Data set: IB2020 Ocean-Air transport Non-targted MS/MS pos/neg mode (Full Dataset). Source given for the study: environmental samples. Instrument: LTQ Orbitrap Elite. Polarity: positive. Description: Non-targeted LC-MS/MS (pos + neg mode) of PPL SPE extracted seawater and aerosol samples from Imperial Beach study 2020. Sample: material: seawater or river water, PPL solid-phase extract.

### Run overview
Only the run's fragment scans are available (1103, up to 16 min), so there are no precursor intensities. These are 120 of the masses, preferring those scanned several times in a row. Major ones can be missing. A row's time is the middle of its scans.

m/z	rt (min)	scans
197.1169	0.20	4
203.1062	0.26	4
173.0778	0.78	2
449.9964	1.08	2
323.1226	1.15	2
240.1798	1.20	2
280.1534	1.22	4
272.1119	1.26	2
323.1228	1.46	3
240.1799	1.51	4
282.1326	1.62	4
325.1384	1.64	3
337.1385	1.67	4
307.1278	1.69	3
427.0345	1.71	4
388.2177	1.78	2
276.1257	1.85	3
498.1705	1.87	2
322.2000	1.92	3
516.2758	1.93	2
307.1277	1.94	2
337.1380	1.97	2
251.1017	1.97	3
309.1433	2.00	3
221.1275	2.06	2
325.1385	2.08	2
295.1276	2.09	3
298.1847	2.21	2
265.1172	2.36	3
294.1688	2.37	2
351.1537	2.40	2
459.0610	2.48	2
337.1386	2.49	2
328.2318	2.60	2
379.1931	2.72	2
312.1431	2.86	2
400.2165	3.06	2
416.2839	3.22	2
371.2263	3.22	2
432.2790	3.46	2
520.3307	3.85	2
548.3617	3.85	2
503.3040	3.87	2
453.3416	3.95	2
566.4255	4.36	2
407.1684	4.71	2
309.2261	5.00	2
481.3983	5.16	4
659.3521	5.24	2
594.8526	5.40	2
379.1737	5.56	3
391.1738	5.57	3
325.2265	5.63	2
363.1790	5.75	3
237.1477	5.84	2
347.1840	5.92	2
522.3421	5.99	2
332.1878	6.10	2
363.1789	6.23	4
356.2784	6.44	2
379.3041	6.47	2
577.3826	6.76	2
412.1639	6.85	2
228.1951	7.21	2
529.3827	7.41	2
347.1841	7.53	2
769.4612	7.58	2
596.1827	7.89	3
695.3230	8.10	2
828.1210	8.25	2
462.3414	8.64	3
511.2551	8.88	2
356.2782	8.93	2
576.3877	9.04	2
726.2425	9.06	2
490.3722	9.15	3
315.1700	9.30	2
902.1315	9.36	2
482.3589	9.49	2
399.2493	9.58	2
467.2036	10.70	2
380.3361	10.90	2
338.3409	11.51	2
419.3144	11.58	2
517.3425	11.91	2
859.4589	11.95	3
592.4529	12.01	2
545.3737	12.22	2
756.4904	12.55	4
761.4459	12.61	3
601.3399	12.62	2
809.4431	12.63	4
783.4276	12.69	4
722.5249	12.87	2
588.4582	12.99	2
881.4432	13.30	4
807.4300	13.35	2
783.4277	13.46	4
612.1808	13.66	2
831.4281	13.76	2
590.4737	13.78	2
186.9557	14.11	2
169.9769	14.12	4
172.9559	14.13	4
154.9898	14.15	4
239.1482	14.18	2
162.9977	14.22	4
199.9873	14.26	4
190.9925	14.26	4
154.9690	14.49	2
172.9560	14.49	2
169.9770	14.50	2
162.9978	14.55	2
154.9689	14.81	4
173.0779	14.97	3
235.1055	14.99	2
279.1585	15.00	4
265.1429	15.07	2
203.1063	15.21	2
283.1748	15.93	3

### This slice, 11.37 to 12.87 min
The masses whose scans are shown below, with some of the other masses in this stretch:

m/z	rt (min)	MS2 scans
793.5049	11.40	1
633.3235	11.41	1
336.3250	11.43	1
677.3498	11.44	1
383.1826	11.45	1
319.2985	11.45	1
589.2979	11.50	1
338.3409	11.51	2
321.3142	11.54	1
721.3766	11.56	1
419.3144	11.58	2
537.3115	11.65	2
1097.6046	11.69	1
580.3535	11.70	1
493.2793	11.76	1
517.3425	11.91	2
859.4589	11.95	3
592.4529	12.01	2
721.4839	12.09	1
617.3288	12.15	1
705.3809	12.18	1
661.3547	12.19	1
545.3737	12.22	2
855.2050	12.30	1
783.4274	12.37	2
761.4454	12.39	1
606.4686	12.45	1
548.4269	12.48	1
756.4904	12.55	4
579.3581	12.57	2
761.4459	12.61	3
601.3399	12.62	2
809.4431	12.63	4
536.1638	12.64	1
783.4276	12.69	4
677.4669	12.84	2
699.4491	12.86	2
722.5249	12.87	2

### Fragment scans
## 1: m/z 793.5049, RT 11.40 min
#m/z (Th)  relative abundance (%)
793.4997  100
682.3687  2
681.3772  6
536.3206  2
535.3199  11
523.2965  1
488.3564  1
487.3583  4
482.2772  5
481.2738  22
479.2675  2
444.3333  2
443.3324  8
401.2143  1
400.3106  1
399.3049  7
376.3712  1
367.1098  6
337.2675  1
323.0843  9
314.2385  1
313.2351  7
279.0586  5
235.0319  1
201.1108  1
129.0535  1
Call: Likely formula C42H74O12 ([M+Na]+, ion C42H74NaO12+). A better scan would help confirm this. (p = 0.73)

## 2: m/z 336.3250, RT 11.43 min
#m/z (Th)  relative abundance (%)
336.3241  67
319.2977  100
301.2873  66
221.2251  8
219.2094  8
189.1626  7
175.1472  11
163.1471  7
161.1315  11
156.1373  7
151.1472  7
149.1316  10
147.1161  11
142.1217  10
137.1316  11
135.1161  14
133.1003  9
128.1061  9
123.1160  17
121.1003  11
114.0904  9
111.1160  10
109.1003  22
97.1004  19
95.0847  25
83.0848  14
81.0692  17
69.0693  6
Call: Precursor loses NH3 to 319.2977, H2O + NH3 to 301.2873. Fragment formulas: 319.2977 C22H39O+, 301.2873 C22H37+. Ion formula C22H42NO+; adduct and structure open. (p = 0.99)

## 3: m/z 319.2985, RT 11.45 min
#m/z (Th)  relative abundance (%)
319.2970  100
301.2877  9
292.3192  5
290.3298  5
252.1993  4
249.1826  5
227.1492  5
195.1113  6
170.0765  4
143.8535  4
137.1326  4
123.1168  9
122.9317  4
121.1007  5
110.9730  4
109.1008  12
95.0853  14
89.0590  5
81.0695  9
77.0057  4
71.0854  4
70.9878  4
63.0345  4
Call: Precursor loses H2O to 301.2877. Assigned product ions: 301.2877 C22H37+, 109.1008 C8H13+, 95.0853 C7H11+. Best ion formula, uncertain: C22H39O+. (p = 0.84)

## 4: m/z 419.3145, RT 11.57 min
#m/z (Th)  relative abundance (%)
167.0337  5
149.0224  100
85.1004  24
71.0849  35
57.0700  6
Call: Tentative formulas, best first: C26H43O4+ 0.90. Top candidate: [M+H]+ of C26H42O4. If C26H43O4+: assigned ions: 149.0224 C8H5O3+, 85.1004 C6H13+, 71.0849 C5H11+, 57.0700 C4H9+.

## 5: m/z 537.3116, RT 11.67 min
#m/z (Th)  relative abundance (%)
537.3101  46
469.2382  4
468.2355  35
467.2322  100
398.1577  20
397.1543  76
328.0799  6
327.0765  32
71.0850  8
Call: Peaks explained: 467.2322 C28H36O4P+, 397.1543 C23H26O4P+, 327.0765 C18H16O4P+, 71.0850 C5H11+. Tentatively tris[4-(2-methylbutan-2-yl)phenyl] phosphate, CCC(C)(C)c1ccc(OP(=O)(Oc2ccc(C(C)(C)CC)cc2)Oc2ccc(C(C)(C)CC)cc2)cc1 or a related isomer (C33H45O4P, [M+H]+). (p = 0.50).
Candidates for C33H45O4P [M+H]+, with the chance of each:
tris[4-(2-methylbutan-2-yl)phenyl] phosphate, CCC(C)(C)c1ccc(OP(=O)(Oc2ccc(C(C)(C)CC)cc2)Oc2ccc(C(C)(C)CC)cc2)cc1 (0.42)
tris[2-(2-methylbutan-2-yl)phenyl] phosphate, CCC(C)(C)c1ccccc1OP(=O)(Oc1ccccc1C(C)(C)CC)Oc1ccccc1C(C)(C)CC (0.10)
something else (0.48)

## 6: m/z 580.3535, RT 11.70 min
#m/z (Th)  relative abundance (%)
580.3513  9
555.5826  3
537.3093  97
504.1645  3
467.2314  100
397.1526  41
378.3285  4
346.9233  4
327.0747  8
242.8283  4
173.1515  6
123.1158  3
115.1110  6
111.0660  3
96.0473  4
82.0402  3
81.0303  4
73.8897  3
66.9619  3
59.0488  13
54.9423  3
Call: Low-mass fragments fit 115.1110 C7H15O+, 59.0488 C3H7O+.

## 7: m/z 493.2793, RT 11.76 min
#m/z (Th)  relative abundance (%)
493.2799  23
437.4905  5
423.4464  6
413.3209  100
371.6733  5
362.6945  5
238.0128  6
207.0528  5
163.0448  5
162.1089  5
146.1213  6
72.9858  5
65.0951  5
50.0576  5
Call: Precursor loses SO3 to 413.3209. Likely formula C22H46O8S ([M+Na]+, ion C22H46NaO8S+). A better scan would help confirm this. (p = 0.87)

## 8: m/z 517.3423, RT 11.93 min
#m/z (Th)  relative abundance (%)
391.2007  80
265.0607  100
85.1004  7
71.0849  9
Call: Fragment formulas: 391.2007 C22H32O4P+, 265.0607 C13H14O4P+. Best ion formula, uncertain: C31H50O4P+. (p = 0.88)

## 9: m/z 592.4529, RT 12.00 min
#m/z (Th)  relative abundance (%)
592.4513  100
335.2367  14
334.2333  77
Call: Likely formula C33H63NO6 ([M+Na]+, ion C33H63NNaO6+). (p = 0.90).
Candidates for C33H63NO6 [M+Na]+, with the chance of each:
CC(C)CCCCCCCCCCC(CC(=O)NCC(=O)O)OC(=O)CC(O)CCCCCCCCCC(C)C (in silico) (0.12)
COC(=O)CNC(=O)CC(CCCCCCCCCC(C)C)OC(=O)CC(O)CCCCCCCCCC(C)C (in silico) (0.05)
something else (0.83)

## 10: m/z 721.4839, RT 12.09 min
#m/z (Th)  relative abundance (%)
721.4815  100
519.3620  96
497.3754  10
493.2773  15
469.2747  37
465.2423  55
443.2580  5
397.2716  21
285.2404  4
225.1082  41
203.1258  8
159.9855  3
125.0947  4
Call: Fragments: 519.3620 C29H52NaO6+, 465.2423 C23H38NaO8+, 225.1082 C10H18NaO4+. Best ion formula, uncertain: C39H70NaO10+.

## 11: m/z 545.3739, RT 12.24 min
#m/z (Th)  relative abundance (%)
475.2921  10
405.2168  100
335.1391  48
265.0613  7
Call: Assigned product ions: 405.2168 C23H34O4P+, 335.1391 C18H24O4P+. Likely formula C33H53O4P ([M+H]+, ion C33H54O4P+). (p = 0.85).
Candidates for C33H53O4P [M+H]+, with the chance of each:
CCC(C)(C)c1ccc(OP(=O)(OC)Oc2ccc(C(C)(C)CC)cc2C(C)(C)CC)c(C(C)(C)CC)c1 (in silico) (0.17)
something else (0.83)

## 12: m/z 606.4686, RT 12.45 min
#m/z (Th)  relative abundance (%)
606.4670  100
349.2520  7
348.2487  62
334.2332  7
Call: Peaks explained: 348.2487 C19H35NNaO3+, 334.2332 C18H33NNaO3+. Best ion formula, uncertain: C34H65NNaO6+. (p = 0.66)

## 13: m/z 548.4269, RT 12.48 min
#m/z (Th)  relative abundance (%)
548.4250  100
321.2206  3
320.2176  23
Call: Likely formula C31H59NO5 ([M+Na]+, ion C31H59NNaO5+). (p = 0.99). Class: Carboxylic acids and derivatives.
Candidates for C31H59NO5 [M+Na]+, with the chance of each:
2-(8-tetradecanoyloxypentadecanoylamino)acetic acid, CCCCCCCCCCCCCC(=O)OC(CCCCCCC)CCCCCCC(=O)NCC(=O)O (0.18)
5-dodecoxy-5-oxo-2-(tetradecanoylamino)pentanoic acid, CCCCCCCCCCCCCC(=O)NC(CCC(=O)OCCCCCCCCCCCC)C(=O)O (0.05)
CC(C)CCCCCCCCCCC(=O)OC(CCCCCCCCCC(C)C)CC(=O)NCC(=O)O (in silico) (0.05)
CCCCCCCCCCCCCC(=O)OC(CCCCCCCCCCCC)CC(=O)NCC(=O)O (in silico) (0.04)
something else (0.68)

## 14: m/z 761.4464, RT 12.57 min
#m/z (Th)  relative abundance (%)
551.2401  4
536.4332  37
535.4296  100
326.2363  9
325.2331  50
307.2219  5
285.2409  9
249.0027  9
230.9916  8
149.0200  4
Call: Assigned ions: 535.4296 C31H60NaO5+, 325.2331 C17H34NaO4+, 285.2409 C17H33O3+. Tentatively the lipid SQDG 28:0 (C37H70O12S, [M+Na]+). (p = 0.69)

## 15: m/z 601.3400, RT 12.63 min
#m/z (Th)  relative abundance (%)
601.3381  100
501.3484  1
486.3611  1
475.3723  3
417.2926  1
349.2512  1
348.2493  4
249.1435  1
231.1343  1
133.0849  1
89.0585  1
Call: Ion formula C36H51NaO4P+; adduct and structure open. Another ion of the same compound would help confirm this.

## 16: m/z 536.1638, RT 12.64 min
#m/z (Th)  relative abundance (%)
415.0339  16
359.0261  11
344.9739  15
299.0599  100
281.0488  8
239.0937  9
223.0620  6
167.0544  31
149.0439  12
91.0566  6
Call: Likely siloxane background ion. (p = 0.95)

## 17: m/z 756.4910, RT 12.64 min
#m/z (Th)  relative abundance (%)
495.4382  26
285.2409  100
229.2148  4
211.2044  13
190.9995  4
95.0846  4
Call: Comes out with scan 14, and the two masses fit one molecule, C37H70O12S, as [M+Na]+ there and [M+NH4]+ here. Assigned product ions: 495.4382 C31H59O4+, 285.2409 C17H33O3+, 211.2044 C14H27O+, 95.0846 C7H11+. The fragments point to sulfoquinovosyldiacylglycerol: SQDG 14:0_14:0, C37H70O12S, [M+NH4]+.

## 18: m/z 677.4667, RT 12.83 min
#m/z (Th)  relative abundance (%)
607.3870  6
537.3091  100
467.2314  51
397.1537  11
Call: Peaks explained: 537.3091 C33H46O4P+, 467.2314 C28H36O4P+. Best ion formula, uncertain: C43H66O4P+. (p = 0.67).
Candidates for C43H65O4P [M+H]+, with the chance of each:
CCC(C)(C)c1ccc(OP(=O)(Oc2ccc(C(C)(C)CC)cc2C(C)(C)CC)Oc2ccc(C(C)(C)CC)cc2C(C)(C)CC)cc1 (in silico) (0.17)
something else (0.83)

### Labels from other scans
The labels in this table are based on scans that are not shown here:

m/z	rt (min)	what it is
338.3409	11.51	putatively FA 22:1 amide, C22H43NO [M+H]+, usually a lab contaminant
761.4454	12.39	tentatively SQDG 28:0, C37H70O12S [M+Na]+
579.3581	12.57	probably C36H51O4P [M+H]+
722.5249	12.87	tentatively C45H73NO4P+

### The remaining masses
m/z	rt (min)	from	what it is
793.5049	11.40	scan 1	probably C42H74O12 [M+Na]+
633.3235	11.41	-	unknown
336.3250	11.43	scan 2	C22H42NO+
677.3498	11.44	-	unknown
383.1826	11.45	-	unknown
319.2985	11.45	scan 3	tentatively C22H39O+
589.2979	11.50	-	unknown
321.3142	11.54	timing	probably [M+H-NH3]+ of the molecule that gives 338.3409 (putatively FA 22:1 amide), usually a lab contaminant
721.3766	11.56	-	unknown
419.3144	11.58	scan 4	unknown
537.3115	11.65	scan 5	tentatively tris[4-(2-methylbutan-2-yl)phenyl] phosphate or an isomer, C33H45O4P [M+H]+, usually a lab contaminant
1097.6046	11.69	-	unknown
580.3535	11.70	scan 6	unknown
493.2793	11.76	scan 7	probably C22H46O8S [M+Na]+
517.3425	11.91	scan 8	tentatively C31H50O4P+
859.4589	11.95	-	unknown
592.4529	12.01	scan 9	probably C33H63NO6 [M+Na]+
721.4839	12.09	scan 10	tentatively C39H70NaO10+
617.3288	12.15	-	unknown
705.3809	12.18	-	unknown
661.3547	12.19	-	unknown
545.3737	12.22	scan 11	probably C33H53O4P [M+H]+
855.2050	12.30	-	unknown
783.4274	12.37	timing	probably [M+2Na-H]+ of the molecule that gives 761.4454 (tentatively SQDG 28:0)
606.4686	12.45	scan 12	tentatively C34H65NNaO6+
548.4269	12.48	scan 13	probably C31H59NO5 [M+Na]+
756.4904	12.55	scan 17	SQDG 14:0_14:0, C37H70O12S [M+NH4]+
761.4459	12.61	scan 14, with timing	probably [M+Na]+ of the molecule that gives 756.4904 (SQDG 14:0_14:0)
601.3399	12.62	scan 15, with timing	probably [M+Na]+ of the molecule that gives 579.3581 (C36H51O4P)
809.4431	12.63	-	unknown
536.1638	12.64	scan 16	probably a siloxane background ion
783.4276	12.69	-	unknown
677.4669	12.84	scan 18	tentatively C43H66O4P+
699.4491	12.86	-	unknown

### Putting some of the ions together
- At 11.51 min, 2 masses probably come from one molecule, putatively FA 22:1 amide (C22H43NO), usually a lab contaminant: 338.3409 [M+H]+ and 321.3142 [M+H-NH3]+.
- At 12.39 min, 2 masses probably come from one molecule, tentatively SQDG 28:0 (C37H70O12S): 761.4454 [M+Na]+ and 783.4274 [M+2Na-H]+.
- At 12.55 min, 2 masses probably come from one molecule, SQDG 14:0_14:0 (C37H70O12S): 756.4904 [M+NH4]+ and 761.4459 [M+Na]+.
- At 12.57 min, 2 masses probably come from one molecule, C36H51O4P: 579.3581 [M+H]+ and 601.3399 [M+Na]+.